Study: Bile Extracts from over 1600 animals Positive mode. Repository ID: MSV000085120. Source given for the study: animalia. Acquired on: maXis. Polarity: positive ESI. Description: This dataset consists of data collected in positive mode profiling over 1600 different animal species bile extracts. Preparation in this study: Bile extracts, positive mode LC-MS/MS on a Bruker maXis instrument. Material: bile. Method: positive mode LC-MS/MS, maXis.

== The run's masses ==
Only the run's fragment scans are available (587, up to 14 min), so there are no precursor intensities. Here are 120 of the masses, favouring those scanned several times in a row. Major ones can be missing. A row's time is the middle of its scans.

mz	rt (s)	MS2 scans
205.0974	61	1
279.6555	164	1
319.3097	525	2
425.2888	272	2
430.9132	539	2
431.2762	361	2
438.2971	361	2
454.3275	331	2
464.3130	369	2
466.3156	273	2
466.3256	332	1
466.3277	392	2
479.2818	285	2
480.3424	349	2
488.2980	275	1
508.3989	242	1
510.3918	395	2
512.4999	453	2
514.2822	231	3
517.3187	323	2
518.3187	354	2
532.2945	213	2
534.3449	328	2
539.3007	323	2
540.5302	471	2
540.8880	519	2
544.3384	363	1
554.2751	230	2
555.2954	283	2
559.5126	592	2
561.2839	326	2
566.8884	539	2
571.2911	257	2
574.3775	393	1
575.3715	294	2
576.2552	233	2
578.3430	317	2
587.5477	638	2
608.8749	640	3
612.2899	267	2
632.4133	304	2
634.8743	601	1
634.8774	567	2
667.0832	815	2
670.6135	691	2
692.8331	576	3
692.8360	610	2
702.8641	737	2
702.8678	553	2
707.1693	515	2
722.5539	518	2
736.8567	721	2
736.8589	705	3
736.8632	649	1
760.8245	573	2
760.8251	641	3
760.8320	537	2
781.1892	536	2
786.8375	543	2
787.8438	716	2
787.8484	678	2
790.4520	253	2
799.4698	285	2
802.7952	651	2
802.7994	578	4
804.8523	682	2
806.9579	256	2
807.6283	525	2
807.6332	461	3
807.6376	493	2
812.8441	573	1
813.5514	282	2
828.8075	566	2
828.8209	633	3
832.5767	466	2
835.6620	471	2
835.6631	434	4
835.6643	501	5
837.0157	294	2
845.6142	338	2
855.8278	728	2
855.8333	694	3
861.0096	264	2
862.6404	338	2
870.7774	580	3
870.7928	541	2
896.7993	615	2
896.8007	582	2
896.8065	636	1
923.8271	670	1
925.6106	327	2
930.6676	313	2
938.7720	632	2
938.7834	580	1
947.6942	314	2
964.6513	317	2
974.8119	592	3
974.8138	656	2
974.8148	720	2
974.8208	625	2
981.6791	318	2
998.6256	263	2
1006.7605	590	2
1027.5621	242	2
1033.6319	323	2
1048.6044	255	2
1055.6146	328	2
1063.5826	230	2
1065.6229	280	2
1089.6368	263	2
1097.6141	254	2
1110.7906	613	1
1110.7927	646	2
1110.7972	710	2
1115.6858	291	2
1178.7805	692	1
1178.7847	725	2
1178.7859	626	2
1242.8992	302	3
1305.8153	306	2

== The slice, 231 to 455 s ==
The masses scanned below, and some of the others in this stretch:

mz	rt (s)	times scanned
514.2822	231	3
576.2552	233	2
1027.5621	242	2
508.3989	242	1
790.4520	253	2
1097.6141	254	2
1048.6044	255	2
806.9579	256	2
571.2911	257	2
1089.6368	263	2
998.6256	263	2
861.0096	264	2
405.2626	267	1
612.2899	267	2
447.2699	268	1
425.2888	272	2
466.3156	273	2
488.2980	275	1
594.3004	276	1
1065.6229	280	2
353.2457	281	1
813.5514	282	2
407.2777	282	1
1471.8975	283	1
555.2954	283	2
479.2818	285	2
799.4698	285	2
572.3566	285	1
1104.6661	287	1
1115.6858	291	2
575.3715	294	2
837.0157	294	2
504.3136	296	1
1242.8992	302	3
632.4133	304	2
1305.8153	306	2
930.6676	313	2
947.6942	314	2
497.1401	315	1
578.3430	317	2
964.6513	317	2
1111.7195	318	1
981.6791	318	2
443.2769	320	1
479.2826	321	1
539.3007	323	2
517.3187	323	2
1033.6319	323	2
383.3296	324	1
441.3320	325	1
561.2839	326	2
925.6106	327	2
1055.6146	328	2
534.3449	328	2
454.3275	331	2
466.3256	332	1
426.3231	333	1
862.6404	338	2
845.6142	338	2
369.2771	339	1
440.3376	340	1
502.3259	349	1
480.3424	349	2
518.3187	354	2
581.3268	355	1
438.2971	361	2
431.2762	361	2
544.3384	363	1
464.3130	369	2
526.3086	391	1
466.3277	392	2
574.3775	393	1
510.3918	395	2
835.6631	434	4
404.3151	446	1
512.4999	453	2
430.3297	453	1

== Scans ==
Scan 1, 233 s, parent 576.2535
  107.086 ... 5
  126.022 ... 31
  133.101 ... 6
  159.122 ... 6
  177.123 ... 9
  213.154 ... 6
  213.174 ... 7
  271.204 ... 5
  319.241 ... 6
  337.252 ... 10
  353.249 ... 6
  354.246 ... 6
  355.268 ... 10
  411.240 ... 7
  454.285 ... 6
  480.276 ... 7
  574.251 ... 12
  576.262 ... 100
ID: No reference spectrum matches. No formula scored well. Small ions: 133.101 C10H13+, 107.086 C8H11+.

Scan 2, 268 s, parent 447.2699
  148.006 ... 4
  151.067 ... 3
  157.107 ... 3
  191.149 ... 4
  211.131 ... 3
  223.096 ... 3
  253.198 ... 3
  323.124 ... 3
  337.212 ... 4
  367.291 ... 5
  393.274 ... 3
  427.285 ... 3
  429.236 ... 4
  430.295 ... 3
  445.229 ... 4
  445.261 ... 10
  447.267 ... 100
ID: Tentative composition C24H40NaO6+. This scan alone may not settle the call.

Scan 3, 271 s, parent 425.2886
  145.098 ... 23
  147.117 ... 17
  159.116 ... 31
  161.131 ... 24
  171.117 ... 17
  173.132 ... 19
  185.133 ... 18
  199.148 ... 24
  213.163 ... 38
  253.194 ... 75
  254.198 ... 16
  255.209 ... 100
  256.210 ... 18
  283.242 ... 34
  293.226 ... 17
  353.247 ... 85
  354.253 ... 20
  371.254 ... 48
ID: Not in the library, but it fragments like Varanic acid (CC(CCC(O)C(C)C(=O)O)C1CCC2C3C(O)CC4CC(O)CCC4(C)C3CC(O)C12C) offset by -42.0470 = -C3H6. That gives C24H40O6 ([M+H]+). The formula is firmer than the structure.
Peaks:
m/z 147.117 C11H15+
m/z 159.116 C12H15+
m/z 161.131 C12H17+
m/z 171.117 C13H15+
m/z 173.132 C13H17+
m/z 185.133 C14H17+
m/z 199.148 C15H19+
m/z 213.163 C16H21+
m/z 353.247 C24H33O2+
m/z 371.254 C24H35O3+ loss of 3 H2O

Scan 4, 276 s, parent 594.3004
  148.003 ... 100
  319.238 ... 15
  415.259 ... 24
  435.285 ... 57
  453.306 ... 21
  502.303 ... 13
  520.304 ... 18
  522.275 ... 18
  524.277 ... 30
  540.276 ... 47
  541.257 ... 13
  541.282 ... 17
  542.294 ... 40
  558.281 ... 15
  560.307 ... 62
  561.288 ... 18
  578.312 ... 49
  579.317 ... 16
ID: Ion C29H49NNaO8S+, likely [M+Na]+ of C29H49NO8S; structure open. Estimated probability 0.86. Likely class: Steroids and steroid derivatives. This scan alone may not settle the call.
Peaks:
m/z 520.304 C27H47NNaO5S+ loss of C2H2O3

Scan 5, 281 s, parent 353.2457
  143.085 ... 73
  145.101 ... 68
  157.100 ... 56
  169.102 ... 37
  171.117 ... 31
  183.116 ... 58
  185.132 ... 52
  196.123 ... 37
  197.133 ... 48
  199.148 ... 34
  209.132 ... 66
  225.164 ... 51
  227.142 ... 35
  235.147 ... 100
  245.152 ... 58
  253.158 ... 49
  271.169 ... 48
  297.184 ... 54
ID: Composition C24H33O2+; not identified further. Estimated probability 1.00. Likely class: Steroids and steroid derivatives. Possibly formed in the source.
Peaks:
m/z 143.085 C11H11+
m/z 145.101 C11H13+
m/z 157.100 C12H13+
m/z 169.102 C13H13+
m/z 171.117 C13H15+
m/z 183.116 C14H15+
m/z 185.132 C14H17+
m/z 197.133 C15H17+
m/z 199.148 C15H19+
m/z 209.132 C16H17+
m/z 225.164 C17H21+
m/z 227.142 C16H19O+
m/z 235.147 C18H19+
m/z 245.152 C16H21O2+
m/z 253.158 C18H21O+
m/z 271.169 C18H23O2+ loss of C6H10
m/z 297.184 C20H25O2+ loss of C4H8

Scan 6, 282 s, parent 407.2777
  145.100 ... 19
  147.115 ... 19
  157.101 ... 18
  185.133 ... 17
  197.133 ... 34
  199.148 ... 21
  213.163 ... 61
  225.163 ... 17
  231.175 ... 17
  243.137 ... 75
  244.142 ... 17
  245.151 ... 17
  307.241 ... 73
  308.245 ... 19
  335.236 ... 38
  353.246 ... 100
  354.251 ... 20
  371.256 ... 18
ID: Neutral formula C24H38O5 ([M+H]+); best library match 3-alpha-7-beta-12-keto, SMILES O=C(O)CCC(C)C1CCC2C3C(O)CC4CC(O)CCC4(C)C3CC(=O)C12C. (Lipids and lipid-like molecules > Steroids and steroid derivatives).
Peaks:
m/z 145.100 C11H13+
m/z 157.101 C12H13+
m/z 185.133 C14H17+
m/z 197.133 C15H17+
m/z 199.148 C15H19+
m/z 213.163 C16H21+
m/z 231.175 C16H23O+
m/z 307.241 C23H31+
m/z 335.236 C24H31O+
m/z 353.246 C24H33O2+ loss of 3 H2O
m/z 371.256 C24H35O3+ loss of 2 H2O

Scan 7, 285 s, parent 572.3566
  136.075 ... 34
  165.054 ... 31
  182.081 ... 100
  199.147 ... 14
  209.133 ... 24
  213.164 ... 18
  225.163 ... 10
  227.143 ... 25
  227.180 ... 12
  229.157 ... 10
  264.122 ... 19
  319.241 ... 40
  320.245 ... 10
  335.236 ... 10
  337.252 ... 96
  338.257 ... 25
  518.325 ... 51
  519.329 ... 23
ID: Level 2: Tyr-CA | C33H49NO7 | [M+H]+ | CC(CCC(=O)NC(Cc1ccc(O)cc1)C(=O)O)C1CCC2C3C(O)CC4CC(O)CCC4(C)C3CC(O)C12C.
Peaks:
m/z 136.075 C8H10NO+ tyrosine immonium
m/z 165.054 C9H9O3+ (piece *C(Cc1ccc(O)cc1)C(=O)O)
m/z 182.081 C9H12NO3+ (piece *NC(Cc1ccc(O)cc1)C(=O)O)
m/z 199.147 C15H19+
m/z 209.133 C16H17+
m/z 213.164 C16H21+
m/z 225.163 C17H21+
m/z 227.143 C16H19O+
m/z 227.180 C17H23+
m/z 229.157 C16H21O+
m/z 264.122 C14H18NO4+ (piece *C(C)CCC(=O)NC(Cc1ccc(O)cc1)C(=O)O)
m/z 319.241 C24H31+
m/z 337.252 C24H33O+
m/z 518.325 C33H44NO4+ loss of 3 H2O

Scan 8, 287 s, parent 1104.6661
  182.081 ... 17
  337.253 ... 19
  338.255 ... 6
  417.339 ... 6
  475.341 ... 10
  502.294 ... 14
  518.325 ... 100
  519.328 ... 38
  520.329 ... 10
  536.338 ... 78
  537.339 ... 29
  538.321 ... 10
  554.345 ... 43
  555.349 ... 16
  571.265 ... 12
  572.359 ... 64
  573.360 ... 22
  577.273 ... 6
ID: Tentative composition C62H94N3O14+. This ion alone may not settle the call. Some main peaks are unassigned, so the spectrum may be mixed.

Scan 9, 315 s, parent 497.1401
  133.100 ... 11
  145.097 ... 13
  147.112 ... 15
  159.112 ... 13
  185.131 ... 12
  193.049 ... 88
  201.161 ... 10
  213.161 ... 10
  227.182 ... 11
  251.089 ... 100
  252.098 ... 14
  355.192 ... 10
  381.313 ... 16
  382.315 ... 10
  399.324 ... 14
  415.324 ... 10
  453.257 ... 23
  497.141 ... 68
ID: Ion C24H26NaO10+, likely [M+Na]+ of C24H26O10; structure open. This ion alone may not settle the call. Estimated probability 0.90.
Peaks:
m/z 133.100 C10H13+
m/z 193.049 C10H9O4+
m/z 497.141 C24H26NaO10+ precursor

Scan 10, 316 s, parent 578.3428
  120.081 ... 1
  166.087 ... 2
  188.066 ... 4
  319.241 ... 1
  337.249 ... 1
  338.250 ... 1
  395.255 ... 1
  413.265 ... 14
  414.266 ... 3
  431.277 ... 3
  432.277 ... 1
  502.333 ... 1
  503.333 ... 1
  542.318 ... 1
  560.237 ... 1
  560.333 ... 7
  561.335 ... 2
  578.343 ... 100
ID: Putatively Phe-CA (C33H49NO6, [M+Na]+): CC(CCC(=O)NC(Cc1ccccc1)C(=O)O)C1CCC2C3C(O)CC4CC(O)CCC4(C)C3CC(O)C12C A positional isomer or stereoisomer could give the same spectrum.
Peaks:
m/z 120.081 C8H10N+ phenylalanine immonium
m/z 166.087 C9H12NO2+ (piece *NC(Cc1ccccc1)C(=O)O)
m/z 502.333 C33H44NO3+
m/z 560.333 C33H47NNaO5+ loss of H2O
m/z 578.343 C33H49NNaO6+ precursor

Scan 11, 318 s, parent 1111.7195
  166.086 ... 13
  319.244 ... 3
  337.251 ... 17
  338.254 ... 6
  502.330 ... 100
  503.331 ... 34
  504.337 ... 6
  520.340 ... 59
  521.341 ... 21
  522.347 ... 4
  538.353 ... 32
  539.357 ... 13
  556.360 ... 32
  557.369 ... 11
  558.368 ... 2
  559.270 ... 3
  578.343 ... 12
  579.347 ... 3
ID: Appears at about the same time as scan 10, and together they fit one molecule, C33H49NO6, as [M+Na]+ there and [2M+H]+ here. The ion is then C66H99N2O12+.

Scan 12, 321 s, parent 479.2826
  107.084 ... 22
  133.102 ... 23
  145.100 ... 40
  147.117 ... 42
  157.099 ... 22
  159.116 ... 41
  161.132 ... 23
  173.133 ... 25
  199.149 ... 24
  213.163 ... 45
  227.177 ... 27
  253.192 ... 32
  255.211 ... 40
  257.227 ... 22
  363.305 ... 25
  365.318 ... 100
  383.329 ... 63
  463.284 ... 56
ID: Tentative composition C27H43O5S+. This scan alone may not settle the call. Estimated probability 0.83.
Peaks:
m/z 107.084 C8H11+
m/z 133.102 C10H13+
m/z 145.100 C11H13+
m/z 147.117 C11H15+
m/z 159.116 C12H15+
m/z 161.132 C12H17+
m/z 173.133 C13H17+
m/z 199.149 C15H19+
m/z 213.163 C16H21+
m/z 253.192 C19H25+
m/z 255.211 C19H27+
m/z 257.227 C19H29+
m/z 363.305 C24H43S+
m/z 383.329 C27H43O+ loss of O4S

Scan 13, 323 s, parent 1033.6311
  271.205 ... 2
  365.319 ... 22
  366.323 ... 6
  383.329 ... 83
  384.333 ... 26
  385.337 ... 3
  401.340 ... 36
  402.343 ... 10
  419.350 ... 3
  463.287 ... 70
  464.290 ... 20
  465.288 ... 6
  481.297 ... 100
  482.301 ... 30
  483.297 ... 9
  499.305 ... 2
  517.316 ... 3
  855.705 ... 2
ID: Tentative composition C54H97O14S2+. Estimated probability 0.57.
Peaks:
m/z 365.319 C27H41+
m/z 383.329 C27H43O+

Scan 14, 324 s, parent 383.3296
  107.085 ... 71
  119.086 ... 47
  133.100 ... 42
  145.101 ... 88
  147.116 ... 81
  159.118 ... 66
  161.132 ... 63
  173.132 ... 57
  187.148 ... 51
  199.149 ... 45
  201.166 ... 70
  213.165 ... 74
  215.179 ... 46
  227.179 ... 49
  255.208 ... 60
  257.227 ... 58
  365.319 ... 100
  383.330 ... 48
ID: Composition C27H43O+; not identified further. This scan alone may not settle the call. Estimated probability 0.97.
Peaks:
m/z 107.085 C8H11+
m/z 119.086 C9H11+
m/z 133.100 C10H13+
m/z 145.101 C11H13+
m/z 147.116 C11H15+
m/z 161.132 C12H17+
m/z 173.132 C13H17+
m/z 187.148 C14H19+
m/z 199.149 C15H19+
m/z 213.165 C16H21+
m/z 215.179 C16H23+
m/z 227.179 C17H23+
m/z 255.208 C19H27+
m/z 257.227 C19H29+
m/z 365.319 C27H41+ loss of H2O
m/z 383.330 C27H43O+ precursor

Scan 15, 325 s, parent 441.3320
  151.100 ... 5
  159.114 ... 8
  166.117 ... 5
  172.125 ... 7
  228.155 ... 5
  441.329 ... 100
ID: Tentative composition C27H46NaO3+. This scan alone may not settle the call.

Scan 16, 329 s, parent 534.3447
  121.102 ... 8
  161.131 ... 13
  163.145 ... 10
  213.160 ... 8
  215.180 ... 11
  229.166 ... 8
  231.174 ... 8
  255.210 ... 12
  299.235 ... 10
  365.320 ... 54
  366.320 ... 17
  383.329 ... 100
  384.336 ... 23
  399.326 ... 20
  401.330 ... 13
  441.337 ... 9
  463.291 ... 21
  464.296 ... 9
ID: Composition C27H52NO7S+; not identified further. This scan alone may not settle the call.

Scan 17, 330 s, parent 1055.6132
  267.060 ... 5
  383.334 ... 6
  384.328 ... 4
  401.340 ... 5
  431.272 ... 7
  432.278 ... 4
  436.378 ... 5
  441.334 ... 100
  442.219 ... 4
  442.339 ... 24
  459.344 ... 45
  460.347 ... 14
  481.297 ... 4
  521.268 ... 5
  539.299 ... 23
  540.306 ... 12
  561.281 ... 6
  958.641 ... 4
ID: Ion C54H96NaO14S2+, likely [2M+Na]+ of C27H48O7S; structure open. Estimated probability 0.91. Likely class: Steroids and steroid derivatives. This ion alone may not settle the call.
Peaks:
m/z 383.334 C24H47OS+

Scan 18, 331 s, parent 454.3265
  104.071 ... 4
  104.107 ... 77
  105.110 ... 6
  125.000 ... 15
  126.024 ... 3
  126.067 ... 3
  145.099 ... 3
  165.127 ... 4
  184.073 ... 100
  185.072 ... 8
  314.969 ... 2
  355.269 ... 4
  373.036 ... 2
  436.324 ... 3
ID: Likely the lipid LPC O-14:0 (C22H48NO6P, [M+H]+). Estimated probability 0.78.
Peaks:
m/z 104.071 C4H10NO2+
m/z 104.107 C5H14NO+
m/z 125.000 C2H6O4P+
m/z 184.073 C5H15NO4P+

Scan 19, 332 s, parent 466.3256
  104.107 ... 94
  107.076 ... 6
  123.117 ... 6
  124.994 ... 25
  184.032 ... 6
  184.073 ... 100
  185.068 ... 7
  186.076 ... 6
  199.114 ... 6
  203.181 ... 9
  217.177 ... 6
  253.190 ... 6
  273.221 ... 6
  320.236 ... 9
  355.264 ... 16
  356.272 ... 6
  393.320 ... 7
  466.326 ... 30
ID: Tentative composition C23H49NO6P+. Estimated probability 0.79. Likely class: Glycerophospholipids.
Peaks:
m/z 104.107 C5H14NO+
m/z 123.117 C9H15+
m/z 184.073 C5H15NO4P+
m/z 217.177 C12H25O3+
m/z 253.190 C12H30O3P+
m/z 320.236 C16H35NO3P+
m/z 466.326 C23H49NO6P+ precursor

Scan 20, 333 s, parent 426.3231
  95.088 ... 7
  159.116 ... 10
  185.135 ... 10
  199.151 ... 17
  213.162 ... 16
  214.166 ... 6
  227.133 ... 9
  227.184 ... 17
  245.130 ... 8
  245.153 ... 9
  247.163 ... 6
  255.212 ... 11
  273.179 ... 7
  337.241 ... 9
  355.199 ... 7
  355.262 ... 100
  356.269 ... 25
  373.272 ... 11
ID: [M+NH4]+ of C24H40O5; probably cholic acid, CC(CCC(=O)O)C1CCC2C3C(O)CC4CC(O)CCC4(C)C3CC(O)C12C or a near isomer. Estimated probability 0.89. Likely class: Steroids and steroid derivatives.
Peaks:
m/z 159.116 C12H15+
m/z 213.162 C16H21+
m/z 355.262 C24H35O2+
m/z 373.272 C24H37O3+ loss of 2 H2O + NH3
Possible structures for C24H40O5 [M+NH4]+ (probability):
cholic acid, CC(CCC(=O)O)C1CCC2C3C(O)CC4CC(O)CCC4(C)C3CC(O)C12C: 0.11
1beta,3alpha,7alpha-Trihydroxy-5beta-cholan-24-oic Acid, CC(CCC(=O)O)C1CCC2C3C(O)CC4CC(O)CC(O)C4(C)C3CCC12C: 0.07
CC(C(=O)O)C(C)C1CCC2C3C(O)CC4CC(O)CCC4(C)C3CC(O)C12C: 0.06
avicholic acid, CC(CCC(=O)O)C1C(O)CC2C3C(O)CC4CC(O)CCC4(C)C3CCC21C: 0.04
none of these: 0.72

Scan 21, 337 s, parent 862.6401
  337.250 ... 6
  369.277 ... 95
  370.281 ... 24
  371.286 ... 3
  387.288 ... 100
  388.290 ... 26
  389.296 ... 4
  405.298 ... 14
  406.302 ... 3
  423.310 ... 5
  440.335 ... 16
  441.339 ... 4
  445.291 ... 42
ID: Composition C50H88NO10+; not identified further. This ion alone may not settle the call. Estimated probability 0.92.
Peaks:
m/z 337.250 C24H33O+
m/z 369.277 C25H37O2+
m/z 387.288 C25H39O3+
m/z 405.298 C25H41O4+
m/z 423.310 C25H43O5+
m/z 440.335 C25H46NO5+

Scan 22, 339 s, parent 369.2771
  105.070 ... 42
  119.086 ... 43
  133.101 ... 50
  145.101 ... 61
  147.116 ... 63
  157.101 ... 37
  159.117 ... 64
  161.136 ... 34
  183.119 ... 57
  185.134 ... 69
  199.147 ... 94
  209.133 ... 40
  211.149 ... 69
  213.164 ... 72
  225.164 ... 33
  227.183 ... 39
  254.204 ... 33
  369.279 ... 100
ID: Composition C25H37O2+; not identified further. Estimated probability 1.00. Likely class: Steroids and steroid derivatives. Possibly formed in the source.
Peaks:
m/z 105.070 C8H9+
m/z 119.086 C9H11+
m/z 133.101 C10H13+
m/z 145.101 C11H13+
m/z 147.116 C11H15+
m/z 157.101 C12H13+
m/z 159.117 C12H15+
m/z 185.134 C14H17+
m/z 199.147 C15H19+
m/z 209.133 C16H17+
m/z 211.149 C16H19+
m/z 213.164 C16H21+
m/z 225.164 C17H21+
m/z 369.279 C25H37O2+ precursor

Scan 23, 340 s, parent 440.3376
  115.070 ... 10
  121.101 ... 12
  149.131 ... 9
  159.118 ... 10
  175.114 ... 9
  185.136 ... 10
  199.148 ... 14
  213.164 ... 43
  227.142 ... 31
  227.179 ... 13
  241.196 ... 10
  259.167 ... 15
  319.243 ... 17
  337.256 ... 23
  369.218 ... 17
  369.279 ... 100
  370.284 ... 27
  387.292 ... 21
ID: Ion C25H46NO5+, likely [M+NH4]+ of C25H42O5; structure open. Estimated probability 0.93. Likely class: Steroids and steroid derivatives.
Peaks:
m/z 121.101 C9H13+
m/z 149.131 C11H17+
m/z 159.118 C12H15+
m/z 199.148 C15H19+
m/z 213.164 C16H21+
m/z 227.142 C16H19O+
m/z 227.179 C17H23+
m/z 241.196 C18H25+
m/z 369.279 C25H37O2+
m/z 387.292 C25H39O3+ loss of 2 H2O + NH3
Possible structures for C25H42O5 [M+NH4]+ (probability):
CC(CC(C)C1CCC2C3C(O)CC4CC(O)CCC4(C)C3CC(O)C12C)C(=O)O: 0.23
Cholic Acid, Methyl Ester, COC(=O)CCC(C)C1CCC2C3C(O)CC4CC(O)CCC4(C)C3CC(O)C12C: 0.10
CC(CCC(=O)O)C1CCC2C1(C)C(O)CC1C3(C)CCC(O)CC3CC(O)C12C: 0.10
none of these: 0.57

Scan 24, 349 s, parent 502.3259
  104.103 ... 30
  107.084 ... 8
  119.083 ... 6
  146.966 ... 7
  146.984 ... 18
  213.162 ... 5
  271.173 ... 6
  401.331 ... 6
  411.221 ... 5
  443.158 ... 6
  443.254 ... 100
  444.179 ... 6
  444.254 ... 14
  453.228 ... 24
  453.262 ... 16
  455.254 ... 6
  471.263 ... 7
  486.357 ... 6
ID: Ion C24H50NNaO6P+, likely [M+Na]+ of C24H50NO6P; structure open. Estimated probability 0.91. Likely class: Glycerophospholipids.
Peaks:
m/z 146.984 C4H4O4P+
m/z 443.254 C21H41NaO6P+ loss of C3H9N

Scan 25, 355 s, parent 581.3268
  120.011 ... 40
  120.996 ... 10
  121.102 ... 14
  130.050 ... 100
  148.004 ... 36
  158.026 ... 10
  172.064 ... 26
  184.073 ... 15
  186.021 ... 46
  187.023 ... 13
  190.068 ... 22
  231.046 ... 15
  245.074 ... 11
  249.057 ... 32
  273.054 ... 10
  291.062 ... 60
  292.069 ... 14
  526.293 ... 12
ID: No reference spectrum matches. No formula scored well. Small ions: 130.050 C5H8NO3+, 121.102 C9H13+.

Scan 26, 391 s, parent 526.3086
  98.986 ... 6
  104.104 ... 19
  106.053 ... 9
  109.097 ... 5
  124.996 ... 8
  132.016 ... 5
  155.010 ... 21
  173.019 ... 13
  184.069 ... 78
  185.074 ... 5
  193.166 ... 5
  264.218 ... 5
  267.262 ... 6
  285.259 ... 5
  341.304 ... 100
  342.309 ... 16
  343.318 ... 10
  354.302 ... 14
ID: A weak lead: LPS 18:0, C24H48NO9P, [M+H]+. Estimated probability 0.56.
Peaks:
m/z 155.010 C3H8O5P+
m/z 264.218 C13H30NO4+
m/z 285.259 C21H33+
m/z 341.304 C21H41O3+
m/z 343.318 C21H43O3+
m/z 354.302 C21H40NO3+

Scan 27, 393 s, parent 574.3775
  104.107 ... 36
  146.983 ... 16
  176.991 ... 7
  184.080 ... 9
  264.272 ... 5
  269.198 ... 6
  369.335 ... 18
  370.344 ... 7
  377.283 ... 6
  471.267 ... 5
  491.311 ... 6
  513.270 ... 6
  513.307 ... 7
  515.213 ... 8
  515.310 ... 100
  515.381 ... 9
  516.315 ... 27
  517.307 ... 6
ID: A weak lead: LPC 20:0, C28H58NO7P, [M+Na]+. This scan alone may not settle the call. Estimated probability 0.57.
Peaks:
m/z 104.107 C5H14NO+
m/z 146.983 C4H4O4P+
m/z 369.335 C23H45O3+
m/z 515.310 C25H49NaO7P+ loss of C3H9N
m/z 515.381 C27H57NaO5P+ loss of CHNO2

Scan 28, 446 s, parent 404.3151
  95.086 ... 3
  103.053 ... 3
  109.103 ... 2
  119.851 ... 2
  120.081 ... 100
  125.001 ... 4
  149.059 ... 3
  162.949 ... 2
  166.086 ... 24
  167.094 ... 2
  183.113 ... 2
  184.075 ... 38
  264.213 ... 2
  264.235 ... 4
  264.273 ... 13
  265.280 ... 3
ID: Tentative: FA 16:0 amide of phenylalanine (C25H41NO3, [M+H]+). The isomer Phe-C16:0 fits about as well. (N-acyl amide).
Peaks:
m/z 95.086 C7H11+
m/z 103.053 C8H7+
m/z 120.081 C8H10N+
m/z 149.059 C9H9O2+
m/z 166.086 C9H12NO2+

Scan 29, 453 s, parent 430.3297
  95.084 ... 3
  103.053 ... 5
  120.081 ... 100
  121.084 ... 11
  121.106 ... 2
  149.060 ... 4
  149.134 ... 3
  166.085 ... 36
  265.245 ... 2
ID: Ion C27H44NO3+, likely [M+H]+ of C27H43NO3; structure open. Estimated probability 0.99. Likely class: Carboxylic acids and derivatives.
Peaks:
m/z 103.053 C8H7+
m/z 120.081 C8H10N+
m/z 149.060 C9H9O2+
m/z 166.085 C9H12NO2+

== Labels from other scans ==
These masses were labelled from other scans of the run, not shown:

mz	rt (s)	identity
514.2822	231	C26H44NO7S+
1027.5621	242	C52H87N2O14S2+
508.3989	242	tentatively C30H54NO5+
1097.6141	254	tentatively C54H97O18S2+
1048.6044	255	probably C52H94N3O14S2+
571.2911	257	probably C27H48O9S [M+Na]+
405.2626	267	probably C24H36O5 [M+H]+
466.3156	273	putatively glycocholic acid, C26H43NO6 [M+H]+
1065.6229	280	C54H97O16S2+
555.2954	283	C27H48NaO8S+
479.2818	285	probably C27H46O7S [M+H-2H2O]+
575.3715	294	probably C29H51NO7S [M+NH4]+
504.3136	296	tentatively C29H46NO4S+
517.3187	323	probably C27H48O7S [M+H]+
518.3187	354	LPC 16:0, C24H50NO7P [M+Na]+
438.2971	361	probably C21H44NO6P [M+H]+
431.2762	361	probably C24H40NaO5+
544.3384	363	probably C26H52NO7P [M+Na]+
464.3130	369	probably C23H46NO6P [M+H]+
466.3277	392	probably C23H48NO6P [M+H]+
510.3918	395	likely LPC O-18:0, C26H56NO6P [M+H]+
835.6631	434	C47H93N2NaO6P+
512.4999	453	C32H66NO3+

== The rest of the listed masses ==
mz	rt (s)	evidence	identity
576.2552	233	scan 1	not assigned
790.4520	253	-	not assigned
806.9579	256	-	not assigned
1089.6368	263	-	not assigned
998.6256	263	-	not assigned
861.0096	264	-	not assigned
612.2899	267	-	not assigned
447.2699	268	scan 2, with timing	probably [M+Na]+ of the molecule that gives 425.2888 (C24H40O6)
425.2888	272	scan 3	probably C24H40O6 [M+H]+
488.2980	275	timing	probably [M+Na]+ of the molecule that gives 466.3156 (putatively glycocholic acid)
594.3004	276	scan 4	probably C29H49NO8S [M+Na]+
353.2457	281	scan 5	C24H33O2+
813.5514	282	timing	probably [2M+H]+ of the molecule that gives 407.2777 (putatively 3-alpha-7-beta-12-keto)
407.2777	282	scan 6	putatively 3-alpha-7-beta-12-keto, C24H38O5 [M+H]+
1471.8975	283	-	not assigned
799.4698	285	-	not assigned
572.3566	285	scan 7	putatively Tyr-CA, C33H49NO7 [M+H]+
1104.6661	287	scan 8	tentatively C62H94N3O14+ (the spectrum may be mixed)
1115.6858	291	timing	probably [2M+H]+ of the molecule that gives 575.3715 (C29H51NO7S)
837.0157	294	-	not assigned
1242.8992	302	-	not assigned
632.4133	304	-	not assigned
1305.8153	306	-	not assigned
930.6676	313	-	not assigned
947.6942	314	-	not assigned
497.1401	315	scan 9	probably C24H26O10 [M+Na]+
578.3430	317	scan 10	putatively Phe-CA, C33H49NO6 [M+Na]+
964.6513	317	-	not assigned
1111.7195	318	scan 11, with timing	probably [2M+H]+ of the molecule that gives 578.3430 (putatively Phe-CA)
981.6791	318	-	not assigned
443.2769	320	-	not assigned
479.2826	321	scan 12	tentatively C27H43O5S+
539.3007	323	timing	probably [M+Na]+ of the molecule that gives 517.3187 (C27H48O7S)
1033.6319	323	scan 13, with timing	probably [2M+H]+ of the molecule that gives 517.3187 (C27H48O7S)
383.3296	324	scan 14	probably C27H43O+
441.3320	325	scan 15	tentatively C27H46NaO3+
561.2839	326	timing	probably [M+2Na-H]+ of the molecule that gives 517.3187 (C27H48O7S)
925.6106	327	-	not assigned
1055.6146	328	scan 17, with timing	probably [2M+Na]+ of the molecule that gives 517.3187 (C27H48O7S)
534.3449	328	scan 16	probably C27H52NO7S+
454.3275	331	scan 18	likely LPC O-14:0, C22H48NO6P [M+H]+
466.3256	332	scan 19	tentatively C23H49NO6P+
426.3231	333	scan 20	likely cholic acid or an isomer, C24H40O5 [M+NH4]+
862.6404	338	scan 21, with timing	probably [2M+NH4]+ of the molecule that gives 440.3376 (C25H42O5)
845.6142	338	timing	probably [2M+H]+ of the molecule that gives 440.3376 (C25H42O5)
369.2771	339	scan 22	C25H37O2+
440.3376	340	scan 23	probably C25H42O5 [M+NH4]+
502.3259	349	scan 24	probably C24H50NO6P [M+Na]+
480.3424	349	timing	probably [M+H]+ of the molecule that gives 502.3259 (C24H50NO6P)
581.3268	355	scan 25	not assigned
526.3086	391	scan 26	tentatively LPS 18:0, C24H48NO9P [M+H]+
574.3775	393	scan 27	tentatively LPC 20:0, C28H58NO7P [M+Na]+
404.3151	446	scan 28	tentatively FA 16:0 amide of phenylalanine or an isomer, C25H41NO3 [M+H]+
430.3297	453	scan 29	probably C27H43NO3 [M+H]+

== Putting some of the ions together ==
- At 272 s, 2 masses probably come from one molecule, C24H40O6: 425.2888 [M+H]+ and 447.2699 [M+Na]+.
- At 273 s, 2 masses probably come from one molecule, putatively glycocholic acid (C26H43NO6): 466.3156 [M+H]+ and 488.2980 [M+Na]+.
- At 282 s, 2 masses probably come from one molecule, putatively 3-alpha-7-beta-12-keto (C24H38O5): 407.2777 [M+H]+ and 813.5514 [2M+H]+.
- At 294 s, 2 masses probably come from one molecule, C29H51NO7S: 575.3715 [M+NH4]+ and 1115.6858 [2M+H]+.
- At 317 s, 2 masses probably come from one molecule, putatively Phe-CA (C33H49NO6): 578.3430 [M+Na]+ and 1111.7195 [2M+H]+.
- At 323 s, 5 masses probably come from one molecule, C27H48O7S: 517.3187 [M+H]+, 539.3007 [M+Na]+, 561.2839 [M+2Na-H]+, 1033.6319 [2M+H]+ and 1055.6146 [2M+Na]+.
- At 340 s, 3 masses probably come from one molecule, C25H42O5: 440.3376 [M+NH4]+, 845.6142 [2M+H]+ and 862.6404 [2M+NH4]+.
- At 349 s, 2 masses probably come from one molecule, C24H50NO6P: 502.3259 [M+Na]+ and 480.3424 [M+H]+.